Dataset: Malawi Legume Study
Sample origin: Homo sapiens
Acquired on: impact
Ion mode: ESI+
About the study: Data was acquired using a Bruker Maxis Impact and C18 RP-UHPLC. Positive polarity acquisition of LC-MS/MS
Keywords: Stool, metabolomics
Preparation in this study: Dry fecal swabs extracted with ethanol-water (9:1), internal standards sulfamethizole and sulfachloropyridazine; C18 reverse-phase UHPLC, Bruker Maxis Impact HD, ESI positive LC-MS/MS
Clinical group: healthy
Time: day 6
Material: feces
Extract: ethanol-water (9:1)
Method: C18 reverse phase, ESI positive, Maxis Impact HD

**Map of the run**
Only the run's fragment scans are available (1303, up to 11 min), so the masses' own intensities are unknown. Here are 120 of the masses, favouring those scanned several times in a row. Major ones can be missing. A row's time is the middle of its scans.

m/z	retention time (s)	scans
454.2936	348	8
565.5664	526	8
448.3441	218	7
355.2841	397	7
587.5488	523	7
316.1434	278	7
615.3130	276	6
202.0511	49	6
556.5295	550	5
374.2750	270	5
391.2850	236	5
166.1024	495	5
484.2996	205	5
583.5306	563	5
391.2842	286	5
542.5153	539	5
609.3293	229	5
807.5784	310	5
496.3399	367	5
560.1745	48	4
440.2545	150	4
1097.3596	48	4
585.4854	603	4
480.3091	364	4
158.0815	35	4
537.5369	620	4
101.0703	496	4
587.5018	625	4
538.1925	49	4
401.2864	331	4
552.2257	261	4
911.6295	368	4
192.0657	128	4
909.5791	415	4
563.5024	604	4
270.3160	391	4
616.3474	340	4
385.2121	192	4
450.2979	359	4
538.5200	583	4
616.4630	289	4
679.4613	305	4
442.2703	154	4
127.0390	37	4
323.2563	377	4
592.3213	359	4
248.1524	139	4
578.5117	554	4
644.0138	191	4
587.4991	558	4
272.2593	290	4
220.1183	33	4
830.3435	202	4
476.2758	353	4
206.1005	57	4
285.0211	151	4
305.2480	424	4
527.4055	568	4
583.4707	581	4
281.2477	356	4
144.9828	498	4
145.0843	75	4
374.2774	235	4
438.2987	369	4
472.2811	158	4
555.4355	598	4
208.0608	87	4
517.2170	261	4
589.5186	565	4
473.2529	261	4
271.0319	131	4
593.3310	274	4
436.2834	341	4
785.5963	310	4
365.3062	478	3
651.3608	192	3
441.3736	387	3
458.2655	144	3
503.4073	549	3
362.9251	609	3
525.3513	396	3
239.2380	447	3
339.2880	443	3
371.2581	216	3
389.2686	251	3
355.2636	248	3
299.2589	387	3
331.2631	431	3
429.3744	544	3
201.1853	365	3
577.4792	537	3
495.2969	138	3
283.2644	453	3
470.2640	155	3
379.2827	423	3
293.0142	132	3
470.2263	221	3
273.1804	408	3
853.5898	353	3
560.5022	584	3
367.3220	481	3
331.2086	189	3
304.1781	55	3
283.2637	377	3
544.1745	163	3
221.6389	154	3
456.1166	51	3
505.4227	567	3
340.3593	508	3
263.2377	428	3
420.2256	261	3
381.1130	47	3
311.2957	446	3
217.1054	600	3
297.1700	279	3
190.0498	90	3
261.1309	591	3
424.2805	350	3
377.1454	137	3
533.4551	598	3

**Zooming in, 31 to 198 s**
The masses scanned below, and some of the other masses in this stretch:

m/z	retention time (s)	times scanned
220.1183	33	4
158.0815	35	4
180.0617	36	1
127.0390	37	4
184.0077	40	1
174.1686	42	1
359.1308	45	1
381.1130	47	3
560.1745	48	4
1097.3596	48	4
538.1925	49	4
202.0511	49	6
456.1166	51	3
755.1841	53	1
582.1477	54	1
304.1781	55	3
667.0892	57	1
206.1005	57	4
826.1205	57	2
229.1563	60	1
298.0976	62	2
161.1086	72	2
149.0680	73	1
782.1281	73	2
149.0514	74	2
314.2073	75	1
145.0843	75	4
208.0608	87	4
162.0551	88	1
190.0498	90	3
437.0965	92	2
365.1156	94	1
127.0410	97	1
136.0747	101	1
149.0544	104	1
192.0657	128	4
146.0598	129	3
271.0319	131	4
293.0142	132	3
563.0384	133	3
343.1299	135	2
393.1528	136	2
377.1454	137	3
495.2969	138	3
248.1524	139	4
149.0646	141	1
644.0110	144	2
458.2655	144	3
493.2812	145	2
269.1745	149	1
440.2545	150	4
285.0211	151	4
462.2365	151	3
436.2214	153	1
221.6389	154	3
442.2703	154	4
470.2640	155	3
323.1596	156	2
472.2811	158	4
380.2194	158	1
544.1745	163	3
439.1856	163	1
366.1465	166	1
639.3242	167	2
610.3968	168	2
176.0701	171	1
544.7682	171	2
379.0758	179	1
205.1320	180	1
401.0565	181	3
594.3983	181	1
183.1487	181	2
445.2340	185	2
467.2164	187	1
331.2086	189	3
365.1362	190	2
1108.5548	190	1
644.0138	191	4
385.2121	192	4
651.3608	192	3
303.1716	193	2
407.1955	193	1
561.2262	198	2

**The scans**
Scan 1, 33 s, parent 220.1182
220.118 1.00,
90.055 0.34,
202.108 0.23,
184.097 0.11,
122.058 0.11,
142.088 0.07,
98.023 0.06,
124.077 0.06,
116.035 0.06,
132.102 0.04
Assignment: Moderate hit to pantothenic acid, CC(C)(CO)C(O)C(=O)NCCC(=O)O; C9H17NO5 as [M+H]+. The formula is firmer than the structure. Compound class: Organooxygen compounds.
Assigned peaks:
220.118 C9H18NO5+ precursor
202.108 C9H16NO4+
184.097 C9H14NO3+
142.088 C7H12NO2+
124.077 C7H10NO+
116.035 C4H6NO3+
98.023 C4H4NO2+
90.055 C3H8NO2+

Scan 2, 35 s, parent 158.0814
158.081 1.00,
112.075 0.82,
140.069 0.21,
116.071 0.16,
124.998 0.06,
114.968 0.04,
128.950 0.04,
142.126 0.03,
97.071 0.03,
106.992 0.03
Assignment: [M+H]+ of C7H11NO3, probably N-acetylproline, CC(=O)N1CCCC1C(=O)O. (p = 0.90). Likely class: Carboxylic acids and derivatives. A better scan would help confirm this.
Ranked candidates for C7H11NO3 [M+H]+:
N-acetylproline, CC(=O)N1CCCC1C(=O)O (90%)
something else (10%)
Assigned peaks:
158.081 C7H12NO3+ precursor
140.069 C7H10NO2+
116.071 C5H10NO2+
112.075 C6H10NO+

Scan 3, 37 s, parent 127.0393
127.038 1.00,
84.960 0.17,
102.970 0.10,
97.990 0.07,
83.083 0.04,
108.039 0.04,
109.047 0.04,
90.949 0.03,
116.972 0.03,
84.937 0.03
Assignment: The ion is C6H7O3+. A better scan would help confirm this.

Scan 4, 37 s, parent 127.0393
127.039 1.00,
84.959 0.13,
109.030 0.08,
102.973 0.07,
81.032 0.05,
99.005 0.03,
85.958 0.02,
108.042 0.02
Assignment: The ion is C6H7O3+.

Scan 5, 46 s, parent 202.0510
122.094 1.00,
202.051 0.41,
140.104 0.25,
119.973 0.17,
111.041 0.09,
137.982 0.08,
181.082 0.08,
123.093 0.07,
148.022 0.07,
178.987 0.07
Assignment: [M+Na]+ of C6H13NO3S, probably Cyclamate, O=S(=O)(O)NC1CCCCC1. (p = 0.79). Likely class: Organic sulfuric acids and derivatives. A better scan would help confirm this.
Ranked candidates for C6H13NO3S [M+Na]+:
Cyclamate, O=S(=O)(O)NC1CCCCC1 (79%)
something else (21%)
Assigned peaks:
202.051 C6H13NNaO3S+ precursor
122.094 C6H13NNa+
111.041 C4H8NaO2+

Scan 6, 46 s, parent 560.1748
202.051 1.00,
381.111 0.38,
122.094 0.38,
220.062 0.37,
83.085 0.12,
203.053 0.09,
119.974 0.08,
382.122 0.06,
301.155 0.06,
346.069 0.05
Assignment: By mass alone: 83.085 C6H11+. Formula candidates: C25H31NNaO12+, score 0.15.

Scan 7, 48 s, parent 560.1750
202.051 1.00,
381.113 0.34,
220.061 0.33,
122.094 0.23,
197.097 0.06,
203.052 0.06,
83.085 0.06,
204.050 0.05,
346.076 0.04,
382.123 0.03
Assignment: By mass alone: 83.085 C6H11+. Formula candidates: C25H31NNaO12+, score 0.10.

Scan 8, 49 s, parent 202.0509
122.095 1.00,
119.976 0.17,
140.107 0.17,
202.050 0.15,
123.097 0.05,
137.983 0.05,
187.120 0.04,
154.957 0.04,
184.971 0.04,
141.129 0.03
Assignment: [M+Na]+ of C6H13NO3S; best candidate, uncertain: Cyclamate, O=S(=O)(O)NC1CCCCC1. (p = 0.59). Likely class: Organic sulfuric acids and derivatives. A better scan would help confirm this.
Ranked candidates for C6H13NO3S [M+Na]+:
Cyclamate, O=S(=O)(O)NC1CCCCC1 (59%)
something else (41%)
Assigned peaks:
202.050 C6H13NNaO3S+ precursor
122.095 C6H13NNa+

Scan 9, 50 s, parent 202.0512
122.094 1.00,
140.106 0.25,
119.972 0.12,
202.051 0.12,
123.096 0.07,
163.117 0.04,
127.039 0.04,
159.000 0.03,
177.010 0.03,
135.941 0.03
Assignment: [M+Na]+ of C6H13NO3S; best candidate, uncertain: Cyclamate, O=S(=O)(O)NC1CCCCC1. (p = 0.59). Likely class: Organic sulfuric acids and derivatives. A better scan would help confirm this.
Ranked candidates for C6H13NO3S [M+Na]+:
Cyclamate, O=S(=O)(O)NC1CCCCC1 (59%)
something else (41%)
Assigned peaks:
202.051 C6H13NNaO3S+ precursor
122.094 C6H13NNa+

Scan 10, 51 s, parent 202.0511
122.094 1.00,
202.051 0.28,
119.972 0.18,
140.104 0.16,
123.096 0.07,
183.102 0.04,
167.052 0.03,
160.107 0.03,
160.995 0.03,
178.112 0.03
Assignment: [M+Na]+ of C6H13NO3S, probably Cyclamate, O=S(=O)(O)NC1CCCCC1. (p = 0.73). Likely class: Organic sulfuric acids and derivatives. A better scan would help confirm this.
Ranked candidates for C6H13NO3S [M+Na]+:
Cyclamate, O=S(=O)(O)NC1CCCCC1 (73%)
something else (27%)
Assigned peaks:
202.051 C6H13NNaO3S+ precursor
122.094 C6H13NNa+

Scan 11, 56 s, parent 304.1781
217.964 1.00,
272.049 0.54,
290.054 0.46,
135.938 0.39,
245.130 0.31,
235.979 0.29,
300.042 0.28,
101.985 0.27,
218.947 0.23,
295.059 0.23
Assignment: Not annotated.

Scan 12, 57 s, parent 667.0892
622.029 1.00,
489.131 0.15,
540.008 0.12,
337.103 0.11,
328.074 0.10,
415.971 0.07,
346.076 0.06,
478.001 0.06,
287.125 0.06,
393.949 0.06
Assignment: Ion formula probably C25H20Cl2F7N8O2+. A better scan would help confirm this.

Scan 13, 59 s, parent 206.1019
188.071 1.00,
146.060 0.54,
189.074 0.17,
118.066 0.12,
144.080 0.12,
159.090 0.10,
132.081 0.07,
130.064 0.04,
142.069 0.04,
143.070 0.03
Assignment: Not annotated.

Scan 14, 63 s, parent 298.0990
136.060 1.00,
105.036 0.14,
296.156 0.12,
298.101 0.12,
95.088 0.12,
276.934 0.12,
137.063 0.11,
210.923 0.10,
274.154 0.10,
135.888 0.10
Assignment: [M+H]+ of C11H15N5O3S; best candidate, uncertain: 5'-methylthioadenosine, CSCC1OC(n2cnc3c(N)ncnc32)C(O)C1O. A better scan would help confirm this. (p = 0.53).
Ranked candidates for C11H15N5O3S [M+H]+:
5'-methylthioadenosine, CSCC1OC(n2cnc3c(N)ncnc32)C(O)C1O (53%)
CSC1C(O)C(CO)OC1n1cnc2c(N)ncnc21 (10%)
CC1(n2cnc3c(N)ncnc32)OC(CO)C(O)C1S (4%)
something else (33%)
Assigned peaks:
136.060 C5H6N5+

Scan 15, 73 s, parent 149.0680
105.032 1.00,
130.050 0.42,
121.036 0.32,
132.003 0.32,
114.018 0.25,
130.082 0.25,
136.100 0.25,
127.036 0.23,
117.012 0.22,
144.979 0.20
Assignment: Mass differences fit C2H4 to 121.036.

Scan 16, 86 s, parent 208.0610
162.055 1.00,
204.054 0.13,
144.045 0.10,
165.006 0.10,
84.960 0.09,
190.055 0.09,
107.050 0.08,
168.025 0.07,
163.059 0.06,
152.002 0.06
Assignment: Ion C10H10NO4+, likely [M+H]+ of C10H9NO4; structure open. (p = 0.80).
Assigned peaks:
162.055 C9H8NO2+
144.045 C9H6NO+
107.050 C7H7O+

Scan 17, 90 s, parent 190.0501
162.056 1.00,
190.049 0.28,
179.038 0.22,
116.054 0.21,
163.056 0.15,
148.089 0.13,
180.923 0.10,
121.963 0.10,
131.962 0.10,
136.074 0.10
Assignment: Elutes with scan 16, and together they fit one molecule, C10H9NO4, as [M+H]+ there and [M+H-H2O]+ here. The ion is then C10H8NO3+.
Ranked candidates for C10H7NO3 [M+H]+:
Kynurenic acid, O=C(O)c1cc(=O)c2ccccc2[nH]1 (33%)
something else (67%)
Assigned peaks:
190.049 C10H8NO3+ precursor
162.056 C9H8NO2+

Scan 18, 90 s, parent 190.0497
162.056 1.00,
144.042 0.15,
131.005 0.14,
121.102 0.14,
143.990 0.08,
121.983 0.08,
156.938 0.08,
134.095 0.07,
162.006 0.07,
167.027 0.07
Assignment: Elutes with scan 16, and together they fit one molecule, C10H9NO4, as [M+H]+ there and [M+H-H2O]+ here. That would make the ion C10H8NO3+.
Assigned peaks:
162.056 C9H8NO2+

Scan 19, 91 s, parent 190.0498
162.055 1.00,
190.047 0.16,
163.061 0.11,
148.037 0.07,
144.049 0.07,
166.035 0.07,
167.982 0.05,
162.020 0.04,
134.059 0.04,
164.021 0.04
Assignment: Appears at about the same time as scan 16, and the two masses fit one molecule, C10H9NO4, as [M+H]+ there and [M+H-H2O]+ here. The ion is then C10H8NO3+.
Ranked candidates for C10H7NO3 [M+H]+:
Kynurenic acid, O=C(O)c1cc(=O)c2ccccc2[nH]1 (45%)
8-hydroxy-2-quinolinecarboxylic acid, O=C(O)c1ccc2cccc(O)c2n1 (6%)
something else (49%)
Assigned peaks:
162.055 C9H8NO2+

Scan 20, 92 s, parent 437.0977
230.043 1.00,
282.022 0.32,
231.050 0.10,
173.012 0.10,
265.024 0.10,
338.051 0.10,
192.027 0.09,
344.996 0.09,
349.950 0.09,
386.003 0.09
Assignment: Comes out with scan 16, and together they fit one molecule, C10H9NO4, as [M+H]+ there and [2M+Na]+ here. The ion is then C20H18N2NaO8+.

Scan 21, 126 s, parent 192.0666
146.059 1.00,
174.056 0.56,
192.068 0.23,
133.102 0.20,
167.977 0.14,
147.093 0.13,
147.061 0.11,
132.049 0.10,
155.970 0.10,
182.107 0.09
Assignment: Ion C10H10NO3+, likely [M+H]+ of C10H9NO3; structure open. A better scan would help confirm this. (p = 0.92).
Ranked candidates for C10H9NO3 [M+H]+:
(2-oxo-2,3-dihydro-1H-indol-3-yl)acetic acid, O=C(O)CC1C(O)=Nc2ccccc21 (35%)
something else (65%)
Assigned peaks:
174.056 C10H8NO2+
146.059 C9H8NO+

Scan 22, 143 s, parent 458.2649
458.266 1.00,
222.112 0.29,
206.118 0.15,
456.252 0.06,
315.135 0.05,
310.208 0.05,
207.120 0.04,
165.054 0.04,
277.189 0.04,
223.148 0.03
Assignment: Ion C25H36N3O5+, likely [M+H]+ of C25H35N3O5; structure open. (p = 0.91). Likely class: Phenols.
Assigned peaks:
458.266 C25H36N3O5+ precursor
277.189 C16H25N2O2+
223.148 C17H19+
222.112 C12H16NO3+
206.118 C12H16NO2+
165.054 C9H9O3+

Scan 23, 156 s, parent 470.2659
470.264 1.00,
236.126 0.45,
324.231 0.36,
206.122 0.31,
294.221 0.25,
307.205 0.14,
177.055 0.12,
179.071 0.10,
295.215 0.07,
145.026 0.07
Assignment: Ion formula probably C26H36N3O5+. A better scan would help confirm this. (p = 0.78).
Assigned peaks:
470.264 C26H36N3O5+ precursor
295.215 C20H27N2+
179.071 C10H11O3+
177.055 C10H9O3+
145.026 C4H5N2O4+

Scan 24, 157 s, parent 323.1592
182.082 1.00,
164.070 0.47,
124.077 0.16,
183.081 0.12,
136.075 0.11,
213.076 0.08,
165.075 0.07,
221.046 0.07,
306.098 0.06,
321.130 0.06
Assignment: Ion formula probably C16H23N2O5+. (p = 0.51).
Assigned peaks:
221.046 C11H9O5+
213.076 C10H13O5+
183.081 C13H11O+
182.082 C9H12NO3+
164.070 C9H10NO2+
136.075 C8H10NO+
124.077 C7H10NO+

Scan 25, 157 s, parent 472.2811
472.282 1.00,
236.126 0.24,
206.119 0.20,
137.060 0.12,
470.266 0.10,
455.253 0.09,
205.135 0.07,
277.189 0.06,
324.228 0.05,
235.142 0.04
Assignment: Ion formula probably C26H38N3O5+. (p = 0.64).
Ranked candidates for C26H37N3O5 [M+H]+:
COc1cc(CCC(=O)NCCCN(CCCCN)C(=O)CCc2ccc(O)cc2)ccc1O (in silico) (7%)
COc1cc(CCC(=O)NCCCCNCCCNC(=O)CCc2ccc(O)cc2)ccc1O (in silico) (3%)
something else (90%)
Assigned peaks:
472.282 C26H38N3O5+ precursor
455.253 C26H35N2O5+
324.228 C17H30N3O3+
277.189 C16H25N2O2+
235.142 C13H19N2O2+
206.119 C12H16NO2+
205.135 C12H17N2O+
137.060 C8H9O2+

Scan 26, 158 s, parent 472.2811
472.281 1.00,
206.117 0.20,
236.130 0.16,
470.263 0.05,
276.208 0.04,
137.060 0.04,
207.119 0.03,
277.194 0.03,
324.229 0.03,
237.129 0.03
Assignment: Ion C26H38N3O5+, likely [M+H]+ of C26H37N3O5; structure open. (p = 0.88). Likely class: Phenols. A better scan would help confirm this.
Assigned peaks:
472.281 C26H38N3O5+ precursor
276.208 C16H26N3O+
237.129 C17H17O+
236.130 C13H18NO3+
206.117 C12H16NO2+
137.060 C8H9O2+

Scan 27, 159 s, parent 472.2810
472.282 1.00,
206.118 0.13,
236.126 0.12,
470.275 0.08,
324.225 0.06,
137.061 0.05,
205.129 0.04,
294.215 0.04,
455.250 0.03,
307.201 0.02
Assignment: Ion formula probably C26H38N3O5+. A better scan would help confirm this. (p = 0.72).
Assigned peaks:
455.250 C26H35N2O5+
324.225 C17H30N3O3+
307.201 C17H27N2O3+
206.118 C12H16NO2+
137.061 C8H9O2+

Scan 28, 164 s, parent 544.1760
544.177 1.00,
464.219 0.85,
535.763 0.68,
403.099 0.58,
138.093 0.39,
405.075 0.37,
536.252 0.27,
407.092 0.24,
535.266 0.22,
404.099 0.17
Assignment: Mass differences fit SO3 to 464.219.

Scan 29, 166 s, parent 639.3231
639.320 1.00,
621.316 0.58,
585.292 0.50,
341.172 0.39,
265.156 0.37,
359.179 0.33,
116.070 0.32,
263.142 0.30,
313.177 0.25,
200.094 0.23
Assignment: Mass differences fit H2O to 621.316, 3 H2O to 585.292. By mass alone: 116.070 C5H10NO2+. Formula candidates: C42H43N2O4+, score 0.22.

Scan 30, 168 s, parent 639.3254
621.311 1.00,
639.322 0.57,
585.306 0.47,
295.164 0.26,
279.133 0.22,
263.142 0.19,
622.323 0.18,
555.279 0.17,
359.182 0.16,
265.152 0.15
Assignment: Mass differences fit H2O to 621.311. Formula candidates: C35H47N2O9+, score 0.15.

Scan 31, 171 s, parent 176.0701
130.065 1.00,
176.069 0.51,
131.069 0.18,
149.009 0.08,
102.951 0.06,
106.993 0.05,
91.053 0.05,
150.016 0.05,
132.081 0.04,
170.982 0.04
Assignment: Ion C10H10NO2+, likely [M+H]+ of C10H9NO2; structure open. (p = 0.96).
Assigned peaks:
176.069 C10H10NO2+ precursor
132.081 C9H10N+
130.065 C9H8N+
91.053 C7H7+

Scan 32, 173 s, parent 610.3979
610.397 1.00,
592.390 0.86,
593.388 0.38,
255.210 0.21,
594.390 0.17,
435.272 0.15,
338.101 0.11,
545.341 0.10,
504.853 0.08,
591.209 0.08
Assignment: Ion formula probably C33H56NO9+. A better scan would help confirm this. (p = 0.73).
Assigned peaks:
610.397 C33H56NO9+ precursor
592.390 C33H54NO8+
545.341 C32H49O7+
435.272 C25H39O6+
255.210 C19H27+

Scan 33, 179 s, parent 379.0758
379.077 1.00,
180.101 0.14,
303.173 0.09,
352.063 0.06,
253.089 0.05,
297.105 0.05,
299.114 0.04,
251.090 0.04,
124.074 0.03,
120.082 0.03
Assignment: Mass differences fit HCN to 352.063.

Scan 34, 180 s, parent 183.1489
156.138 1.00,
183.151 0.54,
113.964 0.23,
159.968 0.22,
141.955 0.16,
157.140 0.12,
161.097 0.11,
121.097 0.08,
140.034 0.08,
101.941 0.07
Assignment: Ion C10H19N2O+, likely [M+H]+ of C10H18N2O; structure open. (p = 0.85).
Assigned peaks:
183.151 C10H19N2O+ precursor
156.138 C9H18NO+

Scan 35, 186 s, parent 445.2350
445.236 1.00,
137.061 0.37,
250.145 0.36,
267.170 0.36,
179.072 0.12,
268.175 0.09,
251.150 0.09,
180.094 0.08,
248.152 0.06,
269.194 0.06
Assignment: Ion C24H33N2O6+, likely [M+H]+ of C24H32N2O6; structure open. A better scan would help confirm this. (p = 0.73).
Ranked candidates for C24H32N2O6 [M+H]+:
JBIR-94, COc1cc(CCC(=O)NCCCCNC(=O)CCc2ccc(O)c(OC)c2)ccc1O (35%)
something else (65%)
Assigned peaks:
445.236 C24H33N2O6+ precursor
267.170 C14H23N2O3+
250.145 C14H20NO3+
179.072 C10H11O3+
137.061 C8H9O2+

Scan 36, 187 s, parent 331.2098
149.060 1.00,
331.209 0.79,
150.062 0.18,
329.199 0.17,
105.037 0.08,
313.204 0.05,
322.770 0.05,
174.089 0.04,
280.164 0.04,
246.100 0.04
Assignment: Formula candidates: C17H31O6+, score 0.15.

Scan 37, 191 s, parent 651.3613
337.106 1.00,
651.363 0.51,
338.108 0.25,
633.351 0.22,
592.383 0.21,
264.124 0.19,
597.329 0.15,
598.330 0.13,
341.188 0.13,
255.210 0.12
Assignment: Ion C32H51N4O10+, likely [M+H]+ of C32H50N4O10; structure open. A better scan would help confirm this. (p = 0.78).
Ranked candidates for C32H50N4O10 [M+H]+:
CC(C)CC(NC(=O)C(Cc1ccccc1)NCC(=O)C(O)C(O)C(O)CO)C(=O)NC(CC(C)C)C(=O)N1CCCC1C(=O)O (in silico) (13%)
something else (87%)
Assigned peaks:
651.363 C32H51N4O10+ precursor
633.351 C32H49N4O9+
598.330 C29H48N3O10+
597.329 C32H45N4O7+
264.124 C14H18NO4+
255.210 C19H27+

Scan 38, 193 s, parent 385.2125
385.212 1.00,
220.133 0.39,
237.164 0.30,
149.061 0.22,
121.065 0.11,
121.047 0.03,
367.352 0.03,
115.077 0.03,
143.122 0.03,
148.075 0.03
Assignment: Ion formula probably C22H29N2O4+. (p = 0.58).
Assigned peaks:
385.212 C22H29N2O4+ precursor
237.164 C18H21+
220.133 C13H18NO2+
149.061 C9H9O2+
148.075 C9H10NO+
121.065 C8H9O+

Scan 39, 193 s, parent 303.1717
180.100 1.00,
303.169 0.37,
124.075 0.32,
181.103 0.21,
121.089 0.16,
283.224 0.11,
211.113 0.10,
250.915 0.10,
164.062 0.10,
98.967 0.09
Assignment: Ion C17H23N2O3+, likely [M+H]+ of C17H22N2O3; structure open. A better scan would help confirm this. (p = 0.85).
Assigned peaks:
303.169 C17H23N2O3+ precursor
211.113 C15H15O+
180.100 C10H14NO2+
124.075 C7H10NO+

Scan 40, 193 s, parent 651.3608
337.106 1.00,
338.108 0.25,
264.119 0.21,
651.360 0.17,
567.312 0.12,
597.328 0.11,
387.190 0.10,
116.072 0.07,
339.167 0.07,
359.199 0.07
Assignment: Ion C32H51N4O10+, likely [M+H]+ of C32H50N4O10; structure open. A better scan would help confirm this. (p = 0.82).
Ranked candidates for C32H50N4O10 [M+H]+:
CC(C)CC(NC(=O)C(Cc1ccccc1)NCC(=O)C(O)C(O)C(O)CO)C(=O)NC(CC(C)C)C(=O)N1CCCC1C(=O)O (in silico) (14%)
something else (86%)
Assigned peaks:
651.360 C32H51N4O10+ precursor
597.328 C32H45N4O7+
264.119 C9H18N3O6+
116.072 C5H10NO2+

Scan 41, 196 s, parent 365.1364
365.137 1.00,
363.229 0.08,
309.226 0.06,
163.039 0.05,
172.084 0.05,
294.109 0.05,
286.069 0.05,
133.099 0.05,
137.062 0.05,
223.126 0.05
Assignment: The ion is C20H22NaO5+. This ion alone may not settle the call.

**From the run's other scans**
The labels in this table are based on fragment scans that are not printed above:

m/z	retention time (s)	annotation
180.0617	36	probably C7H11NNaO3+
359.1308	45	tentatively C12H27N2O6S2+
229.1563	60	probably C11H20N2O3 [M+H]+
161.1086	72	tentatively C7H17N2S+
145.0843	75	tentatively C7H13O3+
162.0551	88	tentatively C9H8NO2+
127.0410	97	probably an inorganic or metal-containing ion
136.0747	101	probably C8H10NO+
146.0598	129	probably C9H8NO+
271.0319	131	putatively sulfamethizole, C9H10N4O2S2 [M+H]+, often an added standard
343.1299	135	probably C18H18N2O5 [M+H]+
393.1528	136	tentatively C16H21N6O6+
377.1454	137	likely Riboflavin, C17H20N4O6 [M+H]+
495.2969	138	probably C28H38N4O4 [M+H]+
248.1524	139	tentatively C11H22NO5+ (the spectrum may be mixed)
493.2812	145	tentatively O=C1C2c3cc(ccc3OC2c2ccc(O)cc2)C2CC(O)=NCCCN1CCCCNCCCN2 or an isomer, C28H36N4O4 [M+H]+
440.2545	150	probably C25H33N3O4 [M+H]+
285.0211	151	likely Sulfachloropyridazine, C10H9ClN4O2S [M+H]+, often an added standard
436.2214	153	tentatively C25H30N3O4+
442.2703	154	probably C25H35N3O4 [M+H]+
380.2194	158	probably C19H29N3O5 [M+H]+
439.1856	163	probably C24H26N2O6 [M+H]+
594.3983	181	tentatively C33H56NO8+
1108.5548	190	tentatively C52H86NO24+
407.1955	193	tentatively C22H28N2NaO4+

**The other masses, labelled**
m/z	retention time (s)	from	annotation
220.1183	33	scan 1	tentatively pantothenic acid or an isomer, C9H17NO5 [M+H]+
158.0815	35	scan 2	likely N-acetylproline, C7H11NO3 [M+H]+
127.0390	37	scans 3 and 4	probably C6H7O3+
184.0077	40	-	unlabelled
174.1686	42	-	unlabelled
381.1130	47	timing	probably [2M+Na]+ of the molecule that gives 202.0511 (likely Cyclamate)
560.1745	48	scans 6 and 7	unlabelled
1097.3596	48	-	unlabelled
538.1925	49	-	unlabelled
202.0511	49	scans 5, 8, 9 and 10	likely Cyclamate, C6H13NO3S [M+Na]+
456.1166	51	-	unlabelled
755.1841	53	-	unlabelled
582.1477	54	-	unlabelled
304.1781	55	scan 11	unlabelled
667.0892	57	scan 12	tentatively C25H20Cl2F7N8O2+
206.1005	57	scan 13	unlabelled
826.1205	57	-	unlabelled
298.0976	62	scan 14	tentatively 5'-methylthioadenosine, C11H15N5O3S [M+H]+
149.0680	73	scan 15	unlabelled
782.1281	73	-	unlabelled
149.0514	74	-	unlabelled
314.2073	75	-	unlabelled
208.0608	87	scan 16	probably C10H9NO4 [M+H]+
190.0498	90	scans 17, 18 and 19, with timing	probably [M+H-H2O]+ of the molecule that gives 208.0608 (C10H9NO4)
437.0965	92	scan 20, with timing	probably [2M+Na]+ of the molecule that gives 208.0608 (C10H9NO4)
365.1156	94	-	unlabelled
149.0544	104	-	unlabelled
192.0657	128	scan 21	probably C10H9NO3 [M+H]+
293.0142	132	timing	probably [M+Na]+ of the molecule that gives 271.0319 (putatively sulfamethizole), often an added standard
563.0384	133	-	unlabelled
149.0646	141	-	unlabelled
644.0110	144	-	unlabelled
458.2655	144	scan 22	probably C25H35N3O5 [M+H]+
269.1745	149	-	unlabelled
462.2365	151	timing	probably [M+Na]+ of the molecule that gives 440.2545 (C25H33N3O4)
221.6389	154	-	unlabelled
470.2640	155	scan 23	tentatively C26H36N3O5+
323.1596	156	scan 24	tentatively C16H23N2O5+
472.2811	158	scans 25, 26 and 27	probably C26H37N3O5 [M+H]+
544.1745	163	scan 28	unlabelled
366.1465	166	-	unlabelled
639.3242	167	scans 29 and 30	unlabelled
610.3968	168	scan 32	tentatively C33H56NO9+
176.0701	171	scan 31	probably C10H9NO2 [M+H]+
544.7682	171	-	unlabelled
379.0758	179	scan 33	unlabelled
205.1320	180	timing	probably [M+Na]+ of the molecule that gives 183.1487 (C10H18N2O)
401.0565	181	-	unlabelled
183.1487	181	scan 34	probably C10H18N2O [M+H]+
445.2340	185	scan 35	probably C24H32N2O6 [M+H]+
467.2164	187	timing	probably [M+Na]+ of the molecule that gives 445.2340 (C24H32N2O6)
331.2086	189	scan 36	unlabelled
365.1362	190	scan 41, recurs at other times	probably C20H22NaO5+ (perhaps background, or a peak's tail)
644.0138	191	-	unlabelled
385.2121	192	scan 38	tentatively C22H29N2O4+
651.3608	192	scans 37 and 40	probably C32H50N4O10 [M+H]+
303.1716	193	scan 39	probably C17H22N2O3 [M+H]+
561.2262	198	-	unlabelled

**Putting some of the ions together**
- At 49 s, 2 masses probably come from one molecule, likely Cyclamate (C6H13NO3S): 202.0511 [M+Na]+ and 381.1130 [2M+Na]+.
- At 87 s, 3 masses probably come from one molecule, C10H9NO4: 208.0608 [M+H]+, 190.0498 [M+H-H2O]+ and 437.0965 [2M+Na]+.
- At 131 s, 2 masses probably come from one molecule, putatively sulfamethizole (C9H10N4O2S2), often an added standard: 271.0319 [M+H]+ and 293.0142 [M+Na]+.
- At 150 s, 2 masses probably come from one molecule, C25H33N3O4: 440.2545 [M+H]+ and 462.2365 [M+Na]+.
- At 181 s, 2 masses probably come from one molecule, C10H18N2O: 183.1487 [M+H]+ and 205.1320 [M+Na]+.
- At 185 s, 2 masses probably come from one molecule, C24H32N2O6: 445.2340 [M+H]+ and 467.2164 [M+Na]+.